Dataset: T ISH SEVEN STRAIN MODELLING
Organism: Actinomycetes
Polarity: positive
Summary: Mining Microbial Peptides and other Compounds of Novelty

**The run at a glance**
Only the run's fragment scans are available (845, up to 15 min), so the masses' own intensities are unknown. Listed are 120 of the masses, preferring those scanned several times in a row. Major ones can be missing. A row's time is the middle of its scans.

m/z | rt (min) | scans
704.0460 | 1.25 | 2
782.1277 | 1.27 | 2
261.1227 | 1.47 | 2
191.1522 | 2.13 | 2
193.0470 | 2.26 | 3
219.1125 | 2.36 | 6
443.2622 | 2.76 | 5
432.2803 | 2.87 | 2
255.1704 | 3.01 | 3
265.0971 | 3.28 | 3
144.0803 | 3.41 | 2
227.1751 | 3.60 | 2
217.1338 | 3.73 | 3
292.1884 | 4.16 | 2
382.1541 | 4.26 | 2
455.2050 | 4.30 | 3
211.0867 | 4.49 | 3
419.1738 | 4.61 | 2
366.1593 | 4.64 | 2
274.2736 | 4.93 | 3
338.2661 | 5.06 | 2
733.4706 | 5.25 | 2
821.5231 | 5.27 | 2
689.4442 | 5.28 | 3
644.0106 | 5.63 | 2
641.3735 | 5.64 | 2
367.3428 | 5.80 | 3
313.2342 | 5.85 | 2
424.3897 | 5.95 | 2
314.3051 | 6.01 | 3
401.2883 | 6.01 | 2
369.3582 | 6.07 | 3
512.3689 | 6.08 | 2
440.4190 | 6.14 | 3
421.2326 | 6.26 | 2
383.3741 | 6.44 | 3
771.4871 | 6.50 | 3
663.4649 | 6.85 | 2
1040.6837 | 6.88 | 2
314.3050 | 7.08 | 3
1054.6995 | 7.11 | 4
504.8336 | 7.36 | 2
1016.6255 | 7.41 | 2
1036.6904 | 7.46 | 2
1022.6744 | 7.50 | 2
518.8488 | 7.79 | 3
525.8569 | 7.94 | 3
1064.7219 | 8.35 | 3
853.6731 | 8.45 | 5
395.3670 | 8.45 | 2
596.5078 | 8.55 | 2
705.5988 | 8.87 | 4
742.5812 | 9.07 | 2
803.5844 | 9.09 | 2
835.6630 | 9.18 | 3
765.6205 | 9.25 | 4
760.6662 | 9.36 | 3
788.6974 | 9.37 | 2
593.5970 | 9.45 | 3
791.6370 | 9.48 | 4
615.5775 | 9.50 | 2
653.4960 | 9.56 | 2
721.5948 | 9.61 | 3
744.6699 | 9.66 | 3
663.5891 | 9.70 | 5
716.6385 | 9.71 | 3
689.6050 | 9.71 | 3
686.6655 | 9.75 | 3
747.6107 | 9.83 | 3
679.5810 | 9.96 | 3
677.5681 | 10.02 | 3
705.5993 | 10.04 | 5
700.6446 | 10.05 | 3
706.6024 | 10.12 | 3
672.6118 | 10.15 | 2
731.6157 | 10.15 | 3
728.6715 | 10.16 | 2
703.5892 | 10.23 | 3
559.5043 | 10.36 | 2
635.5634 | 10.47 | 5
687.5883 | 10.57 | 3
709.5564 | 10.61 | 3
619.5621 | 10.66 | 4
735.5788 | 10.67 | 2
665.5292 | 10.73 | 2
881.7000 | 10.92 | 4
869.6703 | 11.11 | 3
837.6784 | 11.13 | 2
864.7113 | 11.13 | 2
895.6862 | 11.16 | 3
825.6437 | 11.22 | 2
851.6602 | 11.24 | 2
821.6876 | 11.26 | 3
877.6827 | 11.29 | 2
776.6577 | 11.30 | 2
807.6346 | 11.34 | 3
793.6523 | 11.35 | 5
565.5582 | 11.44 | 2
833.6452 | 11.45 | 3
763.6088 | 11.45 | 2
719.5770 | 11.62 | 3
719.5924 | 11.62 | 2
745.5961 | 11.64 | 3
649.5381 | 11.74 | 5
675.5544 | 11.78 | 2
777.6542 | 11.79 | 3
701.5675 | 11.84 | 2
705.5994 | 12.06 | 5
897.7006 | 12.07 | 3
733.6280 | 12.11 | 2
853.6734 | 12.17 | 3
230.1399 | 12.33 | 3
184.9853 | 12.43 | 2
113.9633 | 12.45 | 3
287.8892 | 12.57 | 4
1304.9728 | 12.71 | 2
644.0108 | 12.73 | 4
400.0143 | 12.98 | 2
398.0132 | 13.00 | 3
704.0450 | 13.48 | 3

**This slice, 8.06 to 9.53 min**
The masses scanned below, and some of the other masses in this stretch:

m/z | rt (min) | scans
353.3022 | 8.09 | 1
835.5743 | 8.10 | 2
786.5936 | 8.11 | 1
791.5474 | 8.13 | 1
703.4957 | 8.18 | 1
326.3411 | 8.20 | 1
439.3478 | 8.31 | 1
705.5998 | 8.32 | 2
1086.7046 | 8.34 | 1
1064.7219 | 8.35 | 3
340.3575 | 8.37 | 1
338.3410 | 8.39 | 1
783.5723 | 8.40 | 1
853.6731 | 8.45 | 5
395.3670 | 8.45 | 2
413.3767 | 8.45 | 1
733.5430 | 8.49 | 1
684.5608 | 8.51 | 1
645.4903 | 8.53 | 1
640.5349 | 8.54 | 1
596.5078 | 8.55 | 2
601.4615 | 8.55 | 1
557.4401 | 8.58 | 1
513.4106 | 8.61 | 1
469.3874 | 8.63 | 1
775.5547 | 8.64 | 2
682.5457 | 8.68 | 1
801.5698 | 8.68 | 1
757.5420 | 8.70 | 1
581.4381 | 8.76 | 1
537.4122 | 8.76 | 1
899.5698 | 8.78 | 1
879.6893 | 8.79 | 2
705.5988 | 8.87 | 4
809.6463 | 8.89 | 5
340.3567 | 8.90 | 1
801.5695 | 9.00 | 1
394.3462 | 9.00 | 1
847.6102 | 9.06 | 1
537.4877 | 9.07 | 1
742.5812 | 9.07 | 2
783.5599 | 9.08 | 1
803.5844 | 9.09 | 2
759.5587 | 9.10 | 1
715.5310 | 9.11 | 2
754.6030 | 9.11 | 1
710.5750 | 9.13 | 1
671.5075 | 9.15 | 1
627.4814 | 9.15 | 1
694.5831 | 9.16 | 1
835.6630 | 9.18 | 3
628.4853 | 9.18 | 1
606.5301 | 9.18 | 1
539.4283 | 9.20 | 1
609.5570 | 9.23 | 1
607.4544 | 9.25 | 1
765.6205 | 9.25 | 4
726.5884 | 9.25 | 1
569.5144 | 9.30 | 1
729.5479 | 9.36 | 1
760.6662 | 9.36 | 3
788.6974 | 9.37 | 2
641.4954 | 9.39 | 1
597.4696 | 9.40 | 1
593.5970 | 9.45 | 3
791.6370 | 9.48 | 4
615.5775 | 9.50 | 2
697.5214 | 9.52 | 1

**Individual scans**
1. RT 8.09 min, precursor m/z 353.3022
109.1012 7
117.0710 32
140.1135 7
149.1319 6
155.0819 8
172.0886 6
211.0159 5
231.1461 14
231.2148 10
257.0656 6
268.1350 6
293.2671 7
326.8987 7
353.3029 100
By mass alone: 149.1319 C11H17+, 109.1012 C8H13+.

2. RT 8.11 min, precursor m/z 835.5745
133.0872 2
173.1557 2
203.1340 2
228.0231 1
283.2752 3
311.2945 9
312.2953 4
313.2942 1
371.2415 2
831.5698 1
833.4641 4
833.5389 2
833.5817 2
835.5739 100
Ion formula probably C42H84NaO14+. Another ion of the same compound would help confirm this.

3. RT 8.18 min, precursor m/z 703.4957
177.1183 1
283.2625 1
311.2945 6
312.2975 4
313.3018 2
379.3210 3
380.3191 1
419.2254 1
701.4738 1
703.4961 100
Ion formula probably C36H72NaO11+. Confidence 0.60.
Fragment ions:
  283.2625: C18H35O2+
  311.2945: C20H39O2+
  379.3210: C24H43O3+
  419.2254: C18H36NaO9+
  703.4961: precursor
Candidates for C36H72O11 [M+Na]+, with the chance of each:
  CCCCCCCCCCCCCCCCCC(=O)OCCOCCOCCOCCOCCOCCOCCOCCOCCO 0.48
  none of these 0.52

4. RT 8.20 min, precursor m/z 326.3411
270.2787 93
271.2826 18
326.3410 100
Tentatively N-butylheptadecanamide, CCCCCCCCCCCCCCCCC(=O)NCCCC or a related isomer (C21H43NO, [M+H]+). Confidence 0.52. Class: Fatty Acyls.
Fragment ions:
  270.2787: C17H36NO+ (loss of C4H8)
  326.3410: precursor
Candidates for C21H43NO [M+H]+, with the chance of each:
  N-butylheptadecanamide, CCCCCCCCCCCCCCCCC(=O)NCCCC 0.19
  N-butyl-N-methylhexadecanamide, CCCCCCCCCCCCCCCC(=O)N(C)CCCC 0.05
  none of these 0.76

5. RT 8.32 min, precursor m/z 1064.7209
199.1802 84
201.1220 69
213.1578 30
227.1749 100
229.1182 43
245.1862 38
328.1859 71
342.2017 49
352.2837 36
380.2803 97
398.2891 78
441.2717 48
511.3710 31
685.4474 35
Likely formula C55H97N7O13 ([M+H]+, ion C55H98N7O13+). Confidence 0.84. Class: Peptidomimetics.
Fragment ions:
  199.1802: C11H23N2O+
  201.1220: C9H17N2O3+
  213.1578: C11H21N2O2+
  227.1749: C12H23N2O2+
  245.1862: C12H25N2O3+
  352.2837: C21H38NO3+
Candidates for C55H97N7O13 [M+H]+, with the chance of each:
  CC(C)CCCCCCCCCCCC1CC(=O)NC(CCC(=O)O)C(=O)NC(CC(C)C)C(=O)NC(CC(C)C)C(=O)NC(C(C)C)C(=O)NC(CC(=O)O)C(=O)NC(CC(C)C)C(=O)NC(CC(C)C)C(=O)O1 (in silico) 0.05
  Daitocidin A2, CCCCCCCCCCCCCCC1CC(O)=NC(CCC(=O)O)C(O)=NC(CC(C)C)C(O)=NC(CC(C)C)C(O)=NC(CC(C)C)C(O)=NC(CC(=O)O)C(O)=NC(CC(C)C)C(O)=NC(C(C)C)C(=O)O1 0.05
  Pumilacidin D, CC(C)CCCCCCCCCCCC1CC(O)=NC(CCC(=O)O)C(O)=NC(CC(C)C)C(O)=NC(CC(C)C)C(O)=NC(CC(C)C)C(O)=NC(CC(=O)O)C(O)=NC(CC(C)C)C(O)=NC(C(C)C)C(=O)O1 0.05
  none of these 0.85

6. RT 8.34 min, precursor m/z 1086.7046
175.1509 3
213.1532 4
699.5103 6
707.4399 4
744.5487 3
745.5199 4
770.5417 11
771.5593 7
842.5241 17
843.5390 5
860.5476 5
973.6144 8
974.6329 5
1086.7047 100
Appears at about the same time as scan 5, and together they fit one molecule, C55H97N7O13, as [M+H]+ there and [M+Na]+ here. So this ion is probably C55H97N7NaO13+.

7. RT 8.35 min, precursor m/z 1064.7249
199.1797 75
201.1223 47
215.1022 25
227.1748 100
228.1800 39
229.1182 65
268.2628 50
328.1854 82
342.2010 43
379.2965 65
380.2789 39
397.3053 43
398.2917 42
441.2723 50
Ion formula probably C55H98N7O13+. Confidence 0.59. Class: Peptidomimetics.
Fragment ions:
  199.1797: C11H23N2O+
  201.1223: C9H17N2O3+
  227.1748: C12H23N2O2+
  268.2628: C17H34NO+
  398.2917: C23H36N5O+
Candidates for C55H97N7O13 [M+H]+, with the chance of each:
  CCC(C)C1NC(=O)C(CC(C)C)NC(=O)C(CC(=O)O)NC(=O)C(CC(C)C)NC(=O)C(CC(C)C)NC(=O)C(CC(C)C)NC(=O)C(CCC(=O)O)NC(=O)CC(CCCCCCCCCCC(C)C)OC1=O 0.11
  Pumilacidin D, CC(C)CCCCCCCCCCCC1CC(O)=NC(CCC(=O)O)C(O)=NC(CC(C)C)C(O)=NC(CC(C)C)C(O)=NC(CC(C)C)C(O)=NC(CC(=O)O)C(O)=NC(CC(C)C)C(O)=NC(C(C)C)C(=O)O1 0.07
  none of these 0.82

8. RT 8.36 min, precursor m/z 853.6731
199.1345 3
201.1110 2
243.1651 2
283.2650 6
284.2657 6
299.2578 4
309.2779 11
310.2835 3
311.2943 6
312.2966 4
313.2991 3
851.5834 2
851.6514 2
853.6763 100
Ion formula probably C50H93O10+.

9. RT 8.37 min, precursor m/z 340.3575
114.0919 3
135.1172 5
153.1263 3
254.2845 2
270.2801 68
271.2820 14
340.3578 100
Tentatively amylamine-C17:0, CCCCCCCCCCCCCCCCC(=O)NCCCCC or a related isomer (C22H45NO, [M+H]+). Confidence 0.50. Class: Fatty Acyls.
Fragment ions:
  114.0919: C6H12NO+
  135.1172: C10H15+
  270.2801: C17H36NO+ (loss of C5H10)
  340.3578: precursor

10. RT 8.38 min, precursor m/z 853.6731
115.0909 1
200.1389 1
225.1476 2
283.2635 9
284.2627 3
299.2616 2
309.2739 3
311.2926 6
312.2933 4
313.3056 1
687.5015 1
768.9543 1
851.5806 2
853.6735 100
Ion formula probably C48H94NaO10+. Another ion of the same compound would help confirm this.

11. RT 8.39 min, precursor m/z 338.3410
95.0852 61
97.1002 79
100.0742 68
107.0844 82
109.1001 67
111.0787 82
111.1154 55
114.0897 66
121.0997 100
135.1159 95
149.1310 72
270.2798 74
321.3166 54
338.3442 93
C22H43NO, [M+H]+: FA 22:1 amide or an isomer (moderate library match). Compound class: fatty acid amide.
Fragment ions:
  95.0852: C7H11+
  97.1002: C7H13+
  100.0742: C5H10NO+
  107.0844: C8H11+
  109.1001: C8H13+
  111.1154: C8H15+
  114.0897: C6H12NO+
  121.0997: C9H13+
  135.1159: C10H15+
  149.1310: C11H17+

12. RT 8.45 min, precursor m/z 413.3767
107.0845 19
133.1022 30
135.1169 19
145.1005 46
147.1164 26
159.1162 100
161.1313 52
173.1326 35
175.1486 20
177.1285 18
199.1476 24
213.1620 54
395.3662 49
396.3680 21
Composition C29H49O+; not identified further. Confidence 0.99. Class: Steroids and steroid derivatives.
Fragment ions:
  107.0845: C8H11+
  135.1169: C10H15+
  145.1005: C11H13+
  147.1164: C11H15+
  159.1162: C12H15+
  161.1313: C12H17+
  173.1326: C13H17+
  175.1486: C13H19+
  199.1476: C15H19+
  213.1620: C16H21+
  395.3662: C29H47+ (loss of H2O)

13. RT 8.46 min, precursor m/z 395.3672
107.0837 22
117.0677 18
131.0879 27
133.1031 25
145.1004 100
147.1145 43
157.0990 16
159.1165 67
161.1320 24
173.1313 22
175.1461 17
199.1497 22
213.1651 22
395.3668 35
Ion formula probably C29H47+. Confidence 0.88. Class: Steroids and steroid derivatives.
Fragment ions:
  107.0837: C8H11+
  145.1004: C11H13+
  159.1165: C12H15+
  161.1320: C12H17+
  173.1313: C13H17+
  175.1461: C13H19+
  395.3668: precursor
Candidates, with the chance of each:
  Ikshusterol, CCC(CCC(C)C1CCC2C3C(O)C=C4CC(O)CCC4(C)C3CCC12C)C(C)C as [M+H-2H2O]+ 0.19
  Stigmast-4-ene-3,6-diol, CCC(CCC(C)C1CCC2C3CC(O)C4=CC(O)CCC4(C)C3CCC12C)C(C)C as [M+H-2H2O]+ 0.04
  CCC(CCC(C)C1CCC2C3C=CC4=CC=CCC4(C)C3CCC12C)C(C)C as [M+H]+ 0.04
  none of these 0.73

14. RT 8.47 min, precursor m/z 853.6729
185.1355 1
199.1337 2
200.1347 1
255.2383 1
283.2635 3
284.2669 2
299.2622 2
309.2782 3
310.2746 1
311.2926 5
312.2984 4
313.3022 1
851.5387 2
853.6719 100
Ion formula probably C50H93O10+.

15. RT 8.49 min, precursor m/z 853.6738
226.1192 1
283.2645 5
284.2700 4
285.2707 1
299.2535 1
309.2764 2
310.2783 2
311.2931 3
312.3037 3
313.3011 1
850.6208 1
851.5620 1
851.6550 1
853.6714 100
Composition C48H94NaO10+; not identified further. Another ion of the same compound would help confirm this.

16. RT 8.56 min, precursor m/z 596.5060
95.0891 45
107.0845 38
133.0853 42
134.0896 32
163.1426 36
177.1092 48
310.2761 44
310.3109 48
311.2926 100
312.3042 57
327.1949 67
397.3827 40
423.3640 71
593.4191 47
Ion formula probably C32H70NO8+. A better scan would help confirm this.

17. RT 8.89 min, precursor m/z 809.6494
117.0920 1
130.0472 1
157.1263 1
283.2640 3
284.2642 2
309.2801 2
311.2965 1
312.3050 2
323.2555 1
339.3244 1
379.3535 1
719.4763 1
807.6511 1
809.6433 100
Ion formula probably C46H90NaO9+. Another ion of the same compound would help confirm this.

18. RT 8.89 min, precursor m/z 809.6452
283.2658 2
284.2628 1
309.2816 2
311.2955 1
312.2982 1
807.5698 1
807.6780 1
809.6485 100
Ion formula probably C46H90NaO9+. Another ion of the same compound would help confirm this.

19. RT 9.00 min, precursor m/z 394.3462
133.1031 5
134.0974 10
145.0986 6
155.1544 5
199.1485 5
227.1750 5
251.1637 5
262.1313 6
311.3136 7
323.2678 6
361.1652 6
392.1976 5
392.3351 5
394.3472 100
Ion formula probably C28H44N+.

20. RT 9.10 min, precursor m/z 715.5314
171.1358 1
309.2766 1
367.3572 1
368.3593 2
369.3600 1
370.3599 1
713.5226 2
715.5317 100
Composition C38H76NaO10+; not identified further. Another ion of the same compound would help confirm this.

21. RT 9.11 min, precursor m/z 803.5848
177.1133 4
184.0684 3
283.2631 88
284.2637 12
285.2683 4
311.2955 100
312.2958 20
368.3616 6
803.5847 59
Likely formula C42H84O12 ([M+Na]+, ion C42H84NaO12+). Another ion of the same compound would help confirm this. Confidence 0.86.
Fragment ions:
  283.2631: C18H35O2+
  311.2955: C20H39O2+
  803.5847: precursor

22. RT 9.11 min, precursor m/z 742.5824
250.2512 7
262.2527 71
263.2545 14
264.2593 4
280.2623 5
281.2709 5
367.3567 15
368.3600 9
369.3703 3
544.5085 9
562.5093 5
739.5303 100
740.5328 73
Composition C42H80NO9+; not identified further. Some main peaks are unassigned, so the spectrum may be mixed.

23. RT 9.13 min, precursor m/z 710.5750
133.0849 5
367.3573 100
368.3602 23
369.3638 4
Tentatively CCCCCCCCCCCCCCCCCCCCCC(=O)OCCOCCOCCOCCOCCOCCOCCOCCO or a related isomer (C38H76O10, [M+NH4]+). Confidence 0.67. Class: Fatty Acyls.
Fragment ions:
  367.3573: C24H47O2+

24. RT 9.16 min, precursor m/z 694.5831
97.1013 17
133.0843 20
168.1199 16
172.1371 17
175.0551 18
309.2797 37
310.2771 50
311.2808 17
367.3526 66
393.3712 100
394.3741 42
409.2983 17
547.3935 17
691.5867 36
By mass alone: 97.1013 C7H13+.

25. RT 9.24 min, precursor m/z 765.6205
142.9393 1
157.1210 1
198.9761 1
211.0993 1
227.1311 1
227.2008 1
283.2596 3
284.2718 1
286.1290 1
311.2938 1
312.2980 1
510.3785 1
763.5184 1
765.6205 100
Ion formula probably C44H86NaO8+. Another ion of the same compound would help confirm this. Confidence 0.56.
Fragment ions:
  157.1210: C9H17O2+
  227.2008: C14H27O2+
  283.2596: C18H35O2+
  311.2938: C20H39O2+
  765.6205: precursor

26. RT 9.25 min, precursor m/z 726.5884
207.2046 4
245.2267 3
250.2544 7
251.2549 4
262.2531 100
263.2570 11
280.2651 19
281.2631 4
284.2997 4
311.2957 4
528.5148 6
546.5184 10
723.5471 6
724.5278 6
Likely formula C42H79NO8 ([M+H]+, ion C42H80NO8+). Confidence 0.87. Class: Sphingolipids. A better scan would help confirm this.
Fragment ions:
  262.2531: C18H32N+
  528.5148: C36H66NO+ (loss of C6H14O7)
  546.5184: C36H68NO2+ (loss of C6H12O6)

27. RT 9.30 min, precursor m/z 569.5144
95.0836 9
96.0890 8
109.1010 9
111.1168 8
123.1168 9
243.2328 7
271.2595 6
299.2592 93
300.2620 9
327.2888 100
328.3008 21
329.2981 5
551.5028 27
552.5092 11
Losses from the precursor: H2O to 551.5028. By mass alone: 123.1168 C9H15+, 111.1168 C8H15+, 109.1010 C8H13+.

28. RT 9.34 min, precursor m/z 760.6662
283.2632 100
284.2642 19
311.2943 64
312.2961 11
Likely CCCCCCCCCCCCCCCCCC(=O)OCCOCCOCCOCCOCCOC(=O)CCCCCCCCCCCCCCC or a close isomer (C44H86O8, [M+NH4]+). Confidence 0.78. Class: Glycerolipids.
Fragment ions:
  283.2632: C18H35O2+
  311.2943: C20H39O2+

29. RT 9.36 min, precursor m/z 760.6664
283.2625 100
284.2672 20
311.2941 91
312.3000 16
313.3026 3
Likely CCCCCCCCCCCCCCCCCC(=O)OCCOCCOCCOCCOCCOC(=O)CCCCCCCCCCCCCCC or a close isomer (C44H86O8, [M+NH4]+). Confidence 0.78. Class: Glycerolipids.
Fragment ions:
  283.2625: C18H35O2+
  311.2941: C20H39O2+

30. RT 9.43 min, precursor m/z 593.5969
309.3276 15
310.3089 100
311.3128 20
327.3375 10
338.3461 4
Ranked ion formulas (unconfirmed): C38H77N2O2+, score 0.29.

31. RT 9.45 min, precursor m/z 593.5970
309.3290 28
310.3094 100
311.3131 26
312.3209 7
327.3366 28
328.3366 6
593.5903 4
Ion formula probably C38H77N2O2+. This spectrum alone may not be enough to confirm it. Confidence 0.64.
Fragment ions:
  310.3094: C20H40NO+
  327.3366: C20H43N2O+
  593.5903: precursor
Candidates for C38H76N2O2 [M+H]+, with the chance of each:
  CCCCCCCCCCCCCCCCCC(=O)NCCNC(=O)CCCCCCCCCCCCCCCCC 0.39
  none of these 0.61

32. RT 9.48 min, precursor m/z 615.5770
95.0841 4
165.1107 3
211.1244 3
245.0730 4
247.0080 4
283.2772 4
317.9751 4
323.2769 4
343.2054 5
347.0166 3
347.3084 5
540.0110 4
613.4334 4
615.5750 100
Composition C38H76N2NaO2+; not identified further. Another ion of the same compound would help confirm this.

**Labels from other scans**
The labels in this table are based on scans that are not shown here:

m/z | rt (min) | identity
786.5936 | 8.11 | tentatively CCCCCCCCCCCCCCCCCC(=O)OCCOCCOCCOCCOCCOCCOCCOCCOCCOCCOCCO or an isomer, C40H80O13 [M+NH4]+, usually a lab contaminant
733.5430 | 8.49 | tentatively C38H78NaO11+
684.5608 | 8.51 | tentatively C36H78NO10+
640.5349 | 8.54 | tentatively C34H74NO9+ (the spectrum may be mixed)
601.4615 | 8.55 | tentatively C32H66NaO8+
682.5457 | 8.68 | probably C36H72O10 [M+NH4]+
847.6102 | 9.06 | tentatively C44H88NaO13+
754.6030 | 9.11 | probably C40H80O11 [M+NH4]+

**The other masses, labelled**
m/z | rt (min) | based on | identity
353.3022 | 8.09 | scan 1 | unassigned
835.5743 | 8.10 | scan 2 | tentatively C42H84NaO14+
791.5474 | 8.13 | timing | probably [M+Na]+ of the molecule that gives 786.5936 (C40H80O13), usually a lab contaminant
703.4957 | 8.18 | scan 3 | tentatively C36H72NaO11+
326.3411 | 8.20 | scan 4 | tentatively N-butylheptadecanamide or an isomer, C21H43NO [M+H]+
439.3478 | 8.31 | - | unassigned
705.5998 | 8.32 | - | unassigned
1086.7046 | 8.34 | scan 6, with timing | probably [M+Na]+ of the molecule that gives 1064.7219 (C55H97N7O13)
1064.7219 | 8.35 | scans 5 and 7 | probably C55H97N7O13 [M+H]+
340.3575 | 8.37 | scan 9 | tentatively amylamine-C17:0 or an isomer, C22H45NO [M+H]+
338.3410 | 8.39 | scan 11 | tentatively FA 22:1 amide or an isomer, C22H43NO [M+H]+, usually a lab contaminant
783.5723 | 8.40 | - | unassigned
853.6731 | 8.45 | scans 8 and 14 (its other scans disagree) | tentatively C50H93O10+
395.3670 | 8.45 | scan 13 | tentatively C29H47+
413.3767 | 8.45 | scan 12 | C29H49O+
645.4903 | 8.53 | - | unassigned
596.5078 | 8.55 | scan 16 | tentatively C32H70NO8+
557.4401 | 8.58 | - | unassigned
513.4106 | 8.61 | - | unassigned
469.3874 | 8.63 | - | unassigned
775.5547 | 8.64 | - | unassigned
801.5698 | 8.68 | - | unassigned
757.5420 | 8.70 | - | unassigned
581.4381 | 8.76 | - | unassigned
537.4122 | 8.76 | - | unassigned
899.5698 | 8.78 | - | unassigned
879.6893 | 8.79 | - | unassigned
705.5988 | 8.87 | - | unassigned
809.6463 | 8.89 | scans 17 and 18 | tentatively C46H90NaO9+
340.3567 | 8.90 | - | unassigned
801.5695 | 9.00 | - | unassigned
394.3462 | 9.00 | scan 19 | tentatively C28H44N+
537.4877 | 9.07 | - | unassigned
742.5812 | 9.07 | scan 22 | probably C42H80NO9+ (the spectrum may be mixed)
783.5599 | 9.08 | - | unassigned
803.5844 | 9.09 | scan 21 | probably C42H84O12 [M+Na]+
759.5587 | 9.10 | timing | probably [M+Na]+ of the molecule that gives 754.6030 (C40H80O11)
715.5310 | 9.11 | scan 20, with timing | probably [M+Na]+ of the molecule that gives 710.5750 (C38H76O10), usually a lab contaminant
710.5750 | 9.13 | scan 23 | tentatively CCCCCCCCCCCCCCCCCCCCCC(=O)OCCOCCOCCOCCOCCOCCOCCOCCO or an isomer, C38H76O10 [M+NH4]+, usually a lab contaminant
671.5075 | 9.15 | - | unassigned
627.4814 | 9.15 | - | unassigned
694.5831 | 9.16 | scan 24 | unassigned
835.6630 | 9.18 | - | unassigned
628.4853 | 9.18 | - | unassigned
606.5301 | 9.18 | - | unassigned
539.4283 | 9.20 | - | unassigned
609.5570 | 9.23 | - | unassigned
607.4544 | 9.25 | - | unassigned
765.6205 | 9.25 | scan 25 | tentatively C44H86NaO8+
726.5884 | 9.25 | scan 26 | probably C42H79NO8 [M+H]+
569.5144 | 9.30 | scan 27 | unassigned
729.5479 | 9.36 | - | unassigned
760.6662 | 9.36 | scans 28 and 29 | likely CCCCCCCCCCCCCCCCCC(=O)OCCOCCOCCOCCOCCOC(=O)CCCCCCCCCCCCCCC or an isomer, C44H86O8 [M+NH4]+, usually a lab contaminant
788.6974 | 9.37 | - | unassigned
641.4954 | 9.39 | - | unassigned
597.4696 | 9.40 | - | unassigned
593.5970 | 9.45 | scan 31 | tentatively C38H77N2O2+
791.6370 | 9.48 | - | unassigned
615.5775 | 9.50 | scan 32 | probably C38H76N2NaO2+
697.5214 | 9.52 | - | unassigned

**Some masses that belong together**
- At 8.11 min, 2 masses probably come from one molecule, tentatively CCCCCCCCCCCCCCCCCC(=O)OCCOCCOCCOCCOCCOCCOCCOCCOCCOCCOCCO or an isomer (C40H80O13), usually a lab contaminant: 786.5936 [M+NH4]+ and 791.5474 [M+Na]+.
- At 8.35 min, 2 masses probably come from one molecule, C55H97N7O13: 1064.7219 [M+H]+ and 1086.7046 [M+Na]+.
- At 9.11 min, 2 masses probably come from one molecule, C40H80O11: 754.6030 [M+NH4]+ and 759.5587 [M+Na]+.
- At 9.13 min, 2 masses probably come from one molecule, tentatively CCCCCCCCCCCCCCCCCCCCCC(=O)OCCOCCOCCOCCOCCOCCOCCOCCO or an isomer (C38H76O10), usually a lab contaminant: 710.5750 [M+NH4]+ and 715.5310 [M+Na]+.